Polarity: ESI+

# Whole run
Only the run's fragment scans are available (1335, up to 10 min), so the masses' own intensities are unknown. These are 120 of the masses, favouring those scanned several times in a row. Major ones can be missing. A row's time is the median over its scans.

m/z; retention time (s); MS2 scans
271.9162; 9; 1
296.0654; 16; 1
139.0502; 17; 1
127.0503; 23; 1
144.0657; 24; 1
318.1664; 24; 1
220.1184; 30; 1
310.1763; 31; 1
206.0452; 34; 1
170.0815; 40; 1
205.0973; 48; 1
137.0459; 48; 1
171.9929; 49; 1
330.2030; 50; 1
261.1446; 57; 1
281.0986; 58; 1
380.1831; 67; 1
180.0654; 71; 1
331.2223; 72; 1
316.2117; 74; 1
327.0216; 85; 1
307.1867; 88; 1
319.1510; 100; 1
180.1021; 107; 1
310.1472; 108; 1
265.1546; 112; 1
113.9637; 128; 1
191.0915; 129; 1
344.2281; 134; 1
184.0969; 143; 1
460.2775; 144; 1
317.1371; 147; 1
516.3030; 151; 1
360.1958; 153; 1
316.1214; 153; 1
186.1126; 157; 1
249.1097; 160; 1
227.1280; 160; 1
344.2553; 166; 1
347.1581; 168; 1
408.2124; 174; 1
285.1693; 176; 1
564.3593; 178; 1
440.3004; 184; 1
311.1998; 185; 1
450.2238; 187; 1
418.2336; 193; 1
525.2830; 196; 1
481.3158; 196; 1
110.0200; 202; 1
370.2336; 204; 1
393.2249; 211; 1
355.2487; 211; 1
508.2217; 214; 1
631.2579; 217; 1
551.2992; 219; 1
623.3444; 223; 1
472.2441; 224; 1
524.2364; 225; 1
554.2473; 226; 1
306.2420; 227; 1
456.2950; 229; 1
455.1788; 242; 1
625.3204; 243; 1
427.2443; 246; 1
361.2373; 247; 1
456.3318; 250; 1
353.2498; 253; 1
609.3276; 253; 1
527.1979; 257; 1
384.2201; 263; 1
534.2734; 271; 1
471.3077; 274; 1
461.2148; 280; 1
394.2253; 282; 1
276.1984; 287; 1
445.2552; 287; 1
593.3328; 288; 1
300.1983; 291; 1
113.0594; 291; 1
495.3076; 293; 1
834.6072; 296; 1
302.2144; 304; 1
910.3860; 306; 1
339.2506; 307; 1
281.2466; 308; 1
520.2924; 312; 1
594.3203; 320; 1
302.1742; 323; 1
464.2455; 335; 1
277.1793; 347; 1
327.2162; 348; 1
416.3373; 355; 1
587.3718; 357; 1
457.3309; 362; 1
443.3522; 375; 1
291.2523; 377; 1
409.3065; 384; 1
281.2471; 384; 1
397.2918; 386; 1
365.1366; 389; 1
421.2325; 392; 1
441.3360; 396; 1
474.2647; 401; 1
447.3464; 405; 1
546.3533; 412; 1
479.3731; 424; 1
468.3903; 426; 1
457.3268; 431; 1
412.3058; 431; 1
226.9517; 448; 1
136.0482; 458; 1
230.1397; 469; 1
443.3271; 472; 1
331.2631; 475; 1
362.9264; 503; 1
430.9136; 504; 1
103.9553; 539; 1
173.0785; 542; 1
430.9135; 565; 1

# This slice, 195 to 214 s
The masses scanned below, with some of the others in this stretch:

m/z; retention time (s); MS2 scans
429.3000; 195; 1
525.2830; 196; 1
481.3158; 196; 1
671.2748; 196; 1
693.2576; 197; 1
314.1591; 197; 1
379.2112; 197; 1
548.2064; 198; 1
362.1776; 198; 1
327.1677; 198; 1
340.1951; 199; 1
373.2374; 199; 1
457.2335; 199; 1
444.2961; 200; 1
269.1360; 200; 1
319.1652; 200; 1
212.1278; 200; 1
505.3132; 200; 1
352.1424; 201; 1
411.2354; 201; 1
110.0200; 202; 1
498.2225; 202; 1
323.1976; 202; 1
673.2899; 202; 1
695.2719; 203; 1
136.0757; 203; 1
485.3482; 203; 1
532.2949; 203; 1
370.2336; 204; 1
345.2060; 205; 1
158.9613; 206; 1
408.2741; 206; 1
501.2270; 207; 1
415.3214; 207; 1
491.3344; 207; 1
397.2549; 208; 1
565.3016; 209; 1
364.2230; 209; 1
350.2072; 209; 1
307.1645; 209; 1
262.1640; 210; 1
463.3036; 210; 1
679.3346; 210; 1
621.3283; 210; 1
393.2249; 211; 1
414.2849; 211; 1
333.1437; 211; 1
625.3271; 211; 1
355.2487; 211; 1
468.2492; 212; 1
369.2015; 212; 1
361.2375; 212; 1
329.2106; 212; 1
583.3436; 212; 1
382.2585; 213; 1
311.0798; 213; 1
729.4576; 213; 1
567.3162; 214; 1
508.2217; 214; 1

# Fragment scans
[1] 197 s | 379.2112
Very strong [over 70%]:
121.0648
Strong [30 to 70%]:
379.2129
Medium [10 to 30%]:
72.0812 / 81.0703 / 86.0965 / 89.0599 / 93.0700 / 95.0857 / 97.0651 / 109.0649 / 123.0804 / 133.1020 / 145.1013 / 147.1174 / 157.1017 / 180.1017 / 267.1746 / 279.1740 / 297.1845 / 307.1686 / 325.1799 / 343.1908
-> Mass differences fit 2 H2O to 343.1908, 3 H2O to 325.1799. Fragments with one fitting formula: 157.1017 C12H13+, 147.1174 C11H15+, 145.1013 C11H13+, 133.1020 C10H13+, 121.0648 C8H9O+, 109.0649 C7H9O+, 97.0651 C6H9O+, 95.0857 C7H11+, 93.0700 C7H9+, 89.0599 C4H9O2+, 86.0965 C5H12N+, 81.0703 C6H9+, 72.0812 C4H10N+. Formula: undetermined. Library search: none.

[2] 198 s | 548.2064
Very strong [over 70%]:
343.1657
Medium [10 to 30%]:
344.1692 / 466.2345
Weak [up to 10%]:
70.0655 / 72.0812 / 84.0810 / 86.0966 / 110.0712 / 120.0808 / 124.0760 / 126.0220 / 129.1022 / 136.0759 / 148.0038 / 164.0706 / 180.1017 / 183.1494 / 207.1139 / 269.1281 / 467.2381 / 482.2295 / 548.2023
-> Fragments with one fitting formula: 136.0759 C8H10NO+, 86.0966 C5H12N+, 70.0655 C4H8N+. Ranked ion formulas (unconfirmed): C26H34N3O8S+ 0.12. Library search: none.

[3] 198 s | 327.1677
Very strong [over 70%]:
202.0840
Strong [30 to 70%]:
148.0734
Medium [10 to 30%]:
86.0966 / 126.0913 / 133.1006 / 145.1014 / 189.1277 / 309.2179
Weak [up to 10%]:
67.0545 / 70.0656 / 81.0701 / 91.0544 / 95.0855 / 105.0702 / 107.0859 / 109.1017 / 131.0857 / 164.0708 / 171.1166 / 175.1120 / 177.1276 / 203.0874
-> Best ion formula, uncertain: C17H24N2NaO3+.
Fragment ions:
  81.0701 C6H9+
  86.0966 C5H12N+
  91.0544 C7H7+
  107.0859 C8H11+
  109.1017 C8H13+
  126.0913 C7H12NO+
  131.0857 C10H11+
  133.1006 C10H13+
  145.1014 C11H13+
  148.0734 C7H11NNaO+
  164.0708 C9H10NO2+
  171.1166 C13H15+
  175.1120 C12H15O+
  177.1276 C12H17O+
  189.1277 C13H17O+
  202.0840 C10H13NNaO2+

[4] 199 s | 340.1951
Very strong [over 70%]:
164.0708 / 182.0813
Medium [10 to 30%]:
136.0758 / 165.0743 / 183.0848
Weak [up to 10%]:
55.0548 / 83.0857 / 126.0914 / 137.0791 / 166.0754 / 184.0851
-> Fragments with one fitting formula: 136.0758 C8H10NO+, 126.0914 C7H12NO+. Ranked ion formulas (unconfirmed): C18H30NO3S+ 0.16; C14H30NO8+ 0.09. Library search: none.

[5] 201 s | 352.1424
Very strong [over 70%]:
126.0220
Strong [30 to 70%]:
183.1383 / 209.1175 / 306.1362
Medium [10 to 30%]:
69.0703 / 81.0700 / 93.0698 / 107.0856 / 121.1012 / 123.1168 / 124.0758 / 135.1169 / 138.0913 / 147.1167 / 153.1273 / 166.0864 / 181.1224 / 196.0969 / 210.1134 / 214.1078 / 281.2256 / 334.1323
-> Ion C14H26NO7S+, likely [M+H]+ of C14H25NO7S; structure open.
Fragment ions:
  69.0703 C5H9+
  81.0700 C6H9+
  93.0698 C7H9+
  107.0856 C8H11+
  121.1012 C9H13+
  123.1168 C9H15+
  124.0758 C7H10NO+
  126.0220 C2H8NO3S+
  135.1169 C10H15+
  138.0913 C8H12NO+
  147.1167 C11H15+
  153.1273 C10H17O+
  166.0864 C9H12NO2+
  181.1224 C11H17O2+
  183.1383 C11H19O2+
  196.0969 C10H14NO3+
  209.1175 C12H17O3+
  210.1134 C11H16NO3+
  214.1078 C10H16NO4+
  306.1362 C13H24NO5S+ (loss of CH2O2)
  334.1323 C14H24NO6S+ (loss of H2O)

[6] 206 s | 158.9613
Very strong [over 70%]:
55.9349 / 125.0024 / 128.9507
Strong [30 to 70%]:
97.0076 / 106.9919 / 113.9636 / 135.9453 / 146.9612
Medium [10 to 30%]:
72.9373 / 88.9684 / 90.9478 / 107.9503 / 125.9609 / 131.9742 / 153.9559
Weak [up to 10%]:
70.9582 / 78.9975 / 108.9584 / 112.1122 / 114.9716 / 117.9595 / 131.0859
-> Reads as salt cluster ion.

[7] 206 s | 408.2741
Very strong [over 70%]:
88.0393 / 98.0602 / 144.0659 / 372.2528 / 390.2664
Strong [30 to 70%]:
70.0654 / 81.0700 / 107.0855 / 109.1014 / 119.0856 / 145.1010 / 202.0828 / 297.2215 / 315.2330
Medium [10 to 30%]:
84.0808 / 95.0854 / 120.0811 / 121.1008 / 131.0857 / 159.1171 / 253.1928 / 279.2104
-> Mass differences fit 2 H2O to 372.2528. Fragments with one fitting formula: 159.1171 C12H15+, 145.1010 C11H13+, 144.0659 C6H10NO3+, 131.0857 C10H11+, 121.1008 C9H13+, 120.0811 C8H10N+, 119.0856 C9H11+, 109.1014 C8H13+, 107.0855 C8H11+, 98.0602 C5H8NO+, 95.0854 C7H11+, 88.0393 C3H6NO2+, 84.0808 C5H10N+, 81.0700 C6H9+, 70.0654 C4H8N+. Formula: undetermined. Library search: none.

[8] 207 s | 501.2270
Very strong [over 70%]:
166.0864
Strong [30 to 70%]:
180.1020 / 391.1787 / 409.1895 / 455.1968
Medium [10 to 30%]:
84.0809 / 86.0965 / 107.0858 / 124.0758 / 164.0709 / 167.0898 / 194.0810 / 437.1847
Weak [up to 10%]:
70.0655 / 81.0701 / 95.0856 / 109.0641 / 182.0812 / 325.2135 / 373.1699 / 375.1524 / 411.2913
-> Fragments with one fitting formula: 124.0758 C7H10NO+, 107.0858 C8H11+, 95.0856 C7H11+, 86.0965 C5H12N+, 84.0809 C5H10N+, 81.0701 C6H9+, 70.0655 C4H8N+. Ranked ion formulas (unconfirmed): C23H37N2O8S+ 0.14. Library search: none.

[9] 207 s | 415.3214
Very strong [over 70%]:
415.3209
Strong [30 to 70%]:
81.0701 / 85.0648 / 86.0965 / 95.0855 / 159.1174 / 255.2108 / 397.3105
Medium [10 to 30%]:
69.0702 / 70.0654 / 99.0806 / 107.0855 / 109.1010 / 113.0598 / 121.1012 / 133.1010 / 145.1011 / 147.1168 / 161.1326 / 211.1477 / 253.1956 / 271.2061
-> Mass differences fit H2O to 397.3105. Fragments with one fitting formula: 161.1326 C12H17+, 159.1174 C12H15+, 147.1168 C11H15+, 145.1011 C11H13+, 133.1010 C10H13+, 121.1012 C9H13+, 113.0598 C6H9O2+, 109.1010 C8H13+, 107.0855 C8H11+, 99.0806 C6H11O+, 95.0855 C7H11+, 86.0965 C5H12N+, 85.0648 C5H9O+, 81.0701 C6H9+, 70.0654 C4H8N+, 69.0702 C5H9+. Formula: undetermined. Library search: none.

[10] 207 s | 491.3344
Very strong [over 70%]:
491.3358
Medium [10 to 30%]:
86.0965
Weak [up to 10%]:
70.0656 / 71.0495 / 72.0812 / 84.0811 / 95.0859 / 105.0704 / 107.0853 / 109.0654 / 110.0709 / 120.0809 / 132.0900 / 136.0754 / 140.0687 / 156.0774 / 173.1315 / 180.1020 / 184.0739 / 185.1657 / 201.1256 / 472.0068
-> Fragments with one fitting formula: 120.0809 C8H10N+, 110.0709 C5H8N3+, 109.0654 C7H9O+, 107.0853 C8H11+, 105.0704 C8H9+, 95.0859 C7H11+, 86.0965 C5H12N+, 84.0811 C5H10N+, 72.0812 C4H10N+, 71.0495 C4H7O+, 70.0656 C4H8N+. Formula: undetermined. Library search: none.

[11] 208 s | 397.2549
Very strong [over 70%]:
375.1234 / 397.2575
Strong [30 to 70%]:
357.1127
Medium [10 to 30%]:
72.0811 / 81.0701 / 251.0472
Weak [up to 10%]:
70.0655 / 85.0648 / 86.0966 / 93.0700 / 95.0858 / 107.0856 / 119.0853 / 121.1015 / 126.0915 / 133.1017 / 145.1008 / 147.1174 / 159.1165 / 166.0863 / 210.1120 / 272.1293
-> Fragments with one fitting formula: 133.1017 C10H13+, 107.0856 C8H11+, 86.0966 C5H12N+, 81.0701 C6H9+, 72.0811 C4H10N+, 70.0655 C4H8N+. Formula: undetermined. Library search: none.

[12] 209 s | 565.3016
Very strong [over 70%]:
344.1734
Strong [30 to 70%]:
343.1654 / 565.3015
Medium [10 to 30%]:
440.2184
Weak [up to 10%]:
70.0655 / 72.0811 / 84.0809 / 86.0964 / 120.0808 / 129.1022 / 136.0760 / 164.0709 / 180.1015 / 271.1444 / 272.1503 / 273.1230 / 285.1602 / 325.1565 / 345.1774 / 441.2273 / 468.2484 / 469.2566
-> Fragments with one fitting formula: 136.0760 C8H10NO+, 86.0964 C5H12N+, 70.0655 C4H8N+. Formula: undetermined. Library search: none.

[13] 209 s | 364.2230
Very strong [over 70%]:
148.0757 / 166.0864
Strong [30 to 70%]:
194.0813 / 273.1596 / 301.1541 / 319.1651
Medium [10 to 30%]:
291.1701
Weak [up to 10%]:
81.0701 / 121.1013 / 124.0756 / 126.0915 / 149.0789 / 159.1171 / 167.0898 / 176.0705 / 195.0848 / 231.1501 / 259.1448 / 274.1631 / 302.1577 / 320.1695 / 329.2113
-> Mass differences fit C2H7N to 319.1651, C3H9NO2 to 273.1596. Ranked ion formulas (unconfirmed): C19H30N3O4+ 0.62. The first would be C19H29N3O4 as [M+H]+. Assuming C19H30N3O4+: assigned ions: 319.1651 C17H23N2O4+, 301.1541 C17H21N2O3+, 291.1701 C16H23N2O3+, 273.1596 C16H21N2O2+, 194.0813 C10H12NO3+, 166.0864 C9H12NO2+, 148.0757 C9H10NO+. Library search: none.

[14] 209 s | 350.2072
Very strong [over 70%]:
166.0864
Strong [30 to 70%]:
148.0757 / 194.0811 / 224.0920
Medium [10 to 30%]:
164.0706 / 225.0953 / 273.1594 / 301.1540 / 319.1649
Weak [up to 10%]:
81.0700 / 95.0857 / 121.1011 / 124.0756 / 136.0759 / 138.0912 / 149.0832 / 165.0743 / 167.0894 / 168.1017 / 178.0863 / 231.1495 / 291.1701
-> Best ion formula, uncertain: C18H28N3O4+.
Fragment ions:
  95.0857 C7H11+
  138.0912 C8H12NO+
  148.0757 C9H10NO+
  164.0706 C9H10NO2+
  166.0864 C9H12NO2+
  194.0811 C10H12NO3+
  224.0920 C11H14NO4+
  231.1495 C14H19N2O+
  273.1594 C16H21N2O2+ (loss of C2H7NO2)
  291.1701 C16H23N2O3+ (loss of C2H5NO)
  301.1540 C17H21N2O3+
  319.1649 C17H23N2O4+ (loss of CH5N)

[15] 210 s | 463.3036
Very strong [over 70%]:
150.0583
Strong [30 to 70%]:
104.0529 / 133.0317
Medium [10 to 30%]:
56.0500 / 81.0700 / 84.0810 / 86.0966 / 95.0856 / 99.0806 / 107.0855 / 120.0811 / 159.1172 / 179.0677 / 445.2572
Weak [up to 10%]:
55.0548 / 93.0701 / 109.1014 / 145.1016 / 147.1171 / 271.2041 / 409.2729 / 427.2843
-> Fragments with one fitting formula: 159.1172 C12H15+, 147.1171 C11H15+, 145.1016 C11H13+, 120.0811 C8H10N+, 109.1014 C8H13+, 107.0855 C8H11+, 99.0806 C6H11O+, 95.0856 C7H11+, 93.0701 C7H9+, 86.0966 C5H12N+, 84.0810 C5H10N+, 81.0700 C6H9+, 56.0500 C3H6N+, 55.0548 C4H7+. Formula: undetermined. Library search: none.

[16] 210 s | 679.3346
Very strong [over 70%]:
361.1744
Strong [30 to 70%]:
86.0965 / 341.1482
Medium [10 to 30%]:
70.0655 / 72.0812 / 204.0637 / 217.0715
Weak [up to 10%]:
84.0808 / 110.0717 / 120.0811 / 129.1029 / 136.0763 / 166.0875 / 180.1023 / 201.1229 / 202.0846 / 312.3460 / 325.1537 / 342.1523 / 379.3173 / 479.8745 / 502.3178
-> Fragments with one fitting formula: 136.0763 C8H10NO+, 129.1029 C6H13N2O+, 120.0811 C8H10N+, 86.0965 C5H12N+, 84.0808 C5H10N+, 72.0812 C4H10N+, 70.0655 C4H8N+. Formula: undetermined. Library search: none.

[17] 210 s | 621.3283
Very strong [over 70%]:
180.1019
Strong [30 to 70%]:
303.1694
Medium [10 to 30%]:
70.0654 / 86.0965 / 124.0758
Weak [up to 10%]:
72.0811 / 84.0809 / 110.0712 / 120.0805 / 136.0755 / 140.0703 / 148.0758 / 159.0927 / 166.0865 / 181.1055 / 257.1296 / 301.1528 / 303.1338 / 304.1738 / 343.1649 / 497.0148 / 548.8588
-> Fragments with one fitting formula: 124.0758 C7H10NO+, 86.0965 C5H12N+, 72.0811 C4H10N+, 70.0654 C4H8N+. Formula: undetermined. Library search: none.

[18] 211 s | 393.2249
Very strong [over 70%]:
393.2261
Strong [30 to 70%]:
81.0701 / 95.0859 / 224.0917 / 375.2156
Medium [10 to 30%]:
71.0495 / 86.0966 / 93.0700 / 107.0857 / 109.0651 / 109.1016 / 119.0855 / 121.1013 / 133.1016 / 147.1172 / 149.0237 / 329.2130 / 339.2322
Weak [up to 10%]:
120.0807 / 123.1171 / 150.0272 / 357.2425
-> Mass differences fit H2O to 375.2156. Fragments with one fitting formula: 147.1172 C11H15+, 133.1016 C10H13+, 123.1171 C9H15+, 121.1013 C9H13+, 120.0807 C8H10N+, 119.0855 C9H11+, 109.1016 C8H13+, 109.0651 C7H9O+, 107.0857 C8H11+, 95.0859 C7H11+, 93.0700 C7H9+, 86.0966 C5H12N+, 81.0701 C6H9+, 71.0495 C4H7O+. Formula: undetermined. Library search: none.

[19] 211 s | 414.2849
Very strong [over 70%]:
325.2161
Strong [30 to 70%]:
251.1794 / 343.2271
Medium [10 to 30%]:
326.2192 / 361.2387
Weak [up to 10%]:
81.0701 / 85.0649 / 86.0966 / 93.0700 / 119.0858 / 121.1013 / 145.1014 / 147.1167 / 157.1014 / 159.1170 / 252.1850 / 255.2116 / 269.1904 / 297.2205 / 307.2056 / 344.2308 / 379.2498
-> Ion C22H40NO6+, likely [M+NH4]+ of C22H36O6; structure open. Class: Steroids and steroid derivatives.
Fragment ions:
  81.0701 C6H9+
  85.0649 C5H9O+
  93.0700 C7H9+
  119.0858 C9H11+
  121.1013 C9H13+
  145.1014 C11H13+
  147.1167 C11H15+
  157.1014 C12H13+
  159.1170 C12H15+
  251.1794 C19H23+
  255.2116 C19H27+
  269.1904 C19H25O+
  297.2205 C21H29O+
  325.2161 C22H29O2+
  343.2271 C22H31O3+
  361.2387 C22H33O4+ (loss of 2 H2O + NH3)
  379.2498 C22H35O5+ (loss of H2O + NH3)

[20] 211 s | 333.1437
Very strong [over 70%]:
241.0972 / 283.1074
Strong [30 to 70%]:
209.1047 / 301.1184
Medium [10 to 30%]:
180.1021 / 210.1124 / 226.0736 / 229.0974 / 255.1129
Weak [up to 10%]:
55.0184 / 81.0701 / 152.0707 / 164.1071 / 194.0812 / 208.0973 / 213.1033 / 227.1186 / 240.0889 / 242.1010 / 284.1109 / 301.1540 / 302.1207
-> Ion C17H21N2O5+, likely [M+H]+ of C17H20N2O5; structure open.
Fragment ions:
  164.1071 C10H14NO+
  180.1021 C10H14NO2+
  194.0812 C10H12NO3+
  209.1047 C11H15NO3+•
  210.1124 C11H16NO3+
  213.1033 C13H13N2O+
  226.0736 C13H10N2O2+•
  229.0974 C13H13N2O2+
  241.0972 C14H13N2O2+ (loss of C3H8O3)
  255.1129 C15H15N2O2+ (loss of C2H6O3)
  283.1074 C16H15N2O3+
  301.1184 C16H17N2O4+ (loss of CH4O)

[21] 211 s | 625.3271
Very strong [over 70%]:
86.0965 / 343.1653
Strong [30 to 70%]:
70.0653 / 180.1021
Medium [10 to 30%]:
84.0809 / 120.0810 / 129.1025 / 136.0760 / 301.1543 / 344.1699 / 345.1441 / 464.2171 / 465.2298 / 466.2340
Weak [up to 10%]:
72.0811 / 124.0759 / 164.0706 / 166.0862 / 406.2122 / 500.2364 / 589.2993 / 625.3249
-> Fragments with one fitting formula: 136.0760 C8H10NO+, 129.1025 C6H13N2O+, 124.0759 C7H10NO+, 120.0810 C8H10N+, 86.0965 C5H12N+, 84.0809 C5H10N+, 72.0811 C4H10N+, 70.0653 C4H8N+. Formula: undetermined. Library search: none.

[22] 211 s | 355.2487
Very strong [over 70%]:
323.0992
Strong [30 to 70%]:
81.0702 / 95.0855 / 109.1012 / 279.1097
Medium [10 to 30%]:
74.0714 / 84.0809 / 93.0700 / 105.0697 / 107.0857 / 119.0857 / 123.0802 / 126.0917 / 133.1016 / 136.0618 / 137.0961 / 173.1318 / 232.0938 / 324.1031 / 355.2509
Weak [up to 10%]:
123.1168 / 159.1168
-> Fragments with one fitting formula: 137.0961 C9H13O+, 136.0618 C5H6N5+, 133.1016 C10H13+, 126.0917 C7H12NO+, 123.1168 C9H15+, 119.0857 C9H11+, 109.1012 C8H13+, 107.0857 C8H11+, 105.0697 C8H9+, 95.0855 C7H11+, 93.0700 C7H9+, 84.0809 C5H10N+, 81.0702 C6H9+, 74.0714 C2H8N3+. Formula: undetermined. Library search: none.

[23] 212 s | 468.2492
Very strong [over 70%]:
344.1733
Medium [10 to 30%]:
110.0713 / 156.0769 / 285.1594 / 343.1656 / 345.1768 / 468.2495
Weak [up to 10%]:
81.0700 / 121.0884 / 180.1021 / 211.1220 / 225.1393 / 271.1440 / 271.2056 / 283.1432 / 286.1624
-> Best ion formula, uncertain: C26H34N3O5+. The call may need more than this one scan.
Fragment ions:
  110.0713 C5H8N3+
  156.0769 C6H10N3O2+
  285.1594 C17H21N2O2+
  343.1656 C19H23N2O4+
  344.1733 C19H24N2O4+•
  468.2495 precursor

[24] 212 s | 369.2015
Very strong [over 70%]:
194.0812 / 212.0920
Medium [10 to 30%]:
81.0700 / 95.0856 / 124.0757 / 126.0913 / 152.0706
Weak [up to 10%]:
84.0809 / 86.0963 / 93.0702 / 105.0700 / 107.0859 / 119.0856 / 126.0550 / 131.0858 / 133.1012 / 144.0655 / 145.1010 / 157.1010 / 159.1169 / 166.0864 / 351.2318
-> Best ion formula, uncertain: C21H30NaO4+. This ion alone may not settle the call. Much of the strong signal is not assigned to this ion.

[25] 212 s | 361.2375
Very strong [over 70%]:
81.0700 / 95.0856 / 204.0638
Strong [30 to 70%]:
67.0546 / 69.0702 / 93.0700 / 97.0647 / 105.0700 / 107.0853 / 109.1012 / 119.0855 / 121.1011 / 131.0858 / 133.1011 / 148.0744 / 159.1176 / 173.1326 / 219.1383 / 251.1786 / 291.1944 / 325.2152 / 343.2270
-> Comes out with scan 19, and together they fit one molecule, C22H36O6, as [M+NH4]+ there and [M+H-2H2O]+ here. That would make the ion C22H33O4+.
Fragment ions:
  67.0546 C5H7+
  69.0702 C5H9+
  81.0700 C6H9+
  93.0700 C7H9+
  95.0856 C7H11+
  97.0647 C6H9O+
  105.0700 C8H9+
  107.0853 C8H11+
  109.1012 C8H13+
  119.0855 C9H11+
  121.1011 C9H13+
  131.0858 C10H11+
  133.1011 C10H13+
  159.1176 C12H15+
  173.1326 C13H17+
  219.1383 C14H19O2+
  251.1786 C19H23+
  291.1944 C18H27O3+ (loss of C4H6O)
  325.2152 C22H29O2+ (loss of 2 H2O)
  343.2270 C22H31O3+ (loss of H2O)

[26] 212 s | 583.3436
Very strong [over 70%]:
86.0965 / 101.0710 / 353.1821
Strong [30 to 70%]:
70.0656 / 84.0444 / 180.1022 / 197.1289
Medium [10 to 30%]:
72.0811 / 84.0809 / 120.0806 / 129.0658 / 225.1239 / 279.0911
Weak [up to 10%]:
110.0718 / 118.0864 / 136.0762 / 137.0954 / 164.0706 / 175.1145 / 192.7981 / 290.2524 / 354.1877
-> Fragments with one fitting formula: 136.0762 C8H10NO+, 129.0658 C5H9N2O2+, 120.0806 C8H10N+, 118.0864 C5H12NO2+, 101.0710 C4H9N2O+, 86.0965 C5H12N+, 84.0809 C5H10N+, 84.0444 C4H6NO+, 72.0811 C4H10N+, 70.0656 C4H8N+. Ranked ion formulas (unconfirmed): C26H51N2O12+ 0.20. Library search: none.

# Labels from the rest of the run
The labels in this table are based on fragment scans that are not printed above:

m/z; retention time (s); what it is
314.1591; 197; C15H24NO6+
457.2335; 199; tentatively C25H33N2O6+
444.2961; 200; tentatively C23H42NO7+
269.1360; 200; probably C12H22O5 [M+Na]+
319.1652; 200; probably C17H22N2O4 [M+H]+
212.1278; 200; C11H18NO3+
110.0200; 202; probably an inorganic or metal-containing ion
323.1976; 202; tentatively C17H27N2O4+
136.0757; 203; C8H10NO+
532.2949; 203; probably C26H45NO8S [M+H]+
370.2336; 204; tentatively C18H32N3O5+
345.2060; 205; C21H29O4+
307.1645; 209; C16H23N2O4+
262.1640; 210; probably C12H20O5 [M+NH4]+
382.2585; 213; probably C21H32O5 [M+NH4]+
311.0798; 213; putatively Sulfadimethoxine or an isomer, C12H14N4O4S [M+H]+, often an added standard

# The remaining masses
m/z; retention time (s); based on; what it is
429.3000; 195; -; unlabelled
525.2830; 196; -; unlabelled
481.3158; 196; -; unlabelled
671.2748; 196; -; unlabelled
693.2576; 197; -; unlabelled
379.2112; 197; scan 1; unlabelled
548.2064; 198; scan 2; unlabelled
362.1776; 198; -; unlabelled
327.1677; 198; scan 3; tentatively C17H24N2NaO3+
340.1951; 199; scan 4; unlabelled
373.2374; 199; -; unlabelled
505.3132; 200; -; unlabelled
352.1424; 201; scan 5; probably C14H25NO7S [M+H]+
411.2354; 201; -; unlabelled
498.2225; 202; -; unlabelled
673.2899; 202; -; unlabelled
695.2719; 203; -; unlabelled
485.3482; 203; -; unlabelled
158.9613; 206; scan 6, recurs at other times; probably a salt cluster ion (perhaps background, or a peak's tail)
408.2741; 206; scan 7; unlabelled
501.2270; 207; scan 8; unlabelled
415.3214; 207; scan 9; unlabelled
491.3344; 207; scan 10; unlabelled
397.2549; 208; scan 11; unlabelled
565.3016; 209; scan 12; unlabelled
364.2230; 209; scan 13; unlabelled
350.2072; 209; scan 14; tentatively C18H28N3O4+
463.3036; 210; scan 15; unlabelled
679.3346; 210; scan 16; unlabelled
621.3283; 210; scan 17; unlabelled
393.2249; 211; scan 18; unlabelled
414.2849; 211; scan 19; probably C22H36O6 [M+NH4]+
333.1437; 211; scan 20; probably C17H20N2O5 [M+H]+
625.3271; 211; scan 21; unlabelled
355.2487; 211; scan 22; unlabelled
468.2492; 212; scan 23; tentatively C26H34N3O5+
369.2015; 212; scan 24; tentatively C21H30NaO4+ (the spectrum may be mixed)
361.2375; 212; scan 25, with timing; probably [M+H-2H2O]+ of the molecule that gives 414.2849 (C22H36O6)
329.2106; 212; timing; probably [M+H-2H2O]+ of the molecule that gives 382.2585 (C21H32O5)
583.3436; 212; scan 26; unlabelled
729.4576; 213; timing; probably [2M+H]+ of the molecule that gives 382.2585 (C21H32O5)
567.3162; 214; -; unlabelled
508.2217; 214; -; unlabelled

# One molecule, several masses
- At 211 s, 2 masses probably come from one molecule, C22H36O6: 414.2849 [M+NH4]+ and 361.2375 [M+H-2H2O]+.
- At 213 s, 3 masses probably come from one molecule, C21H32O5: 382.2585 [M+NH4]+, 329.2106 [M+H-2H2O]+ and 729.4576 [2M+H]+.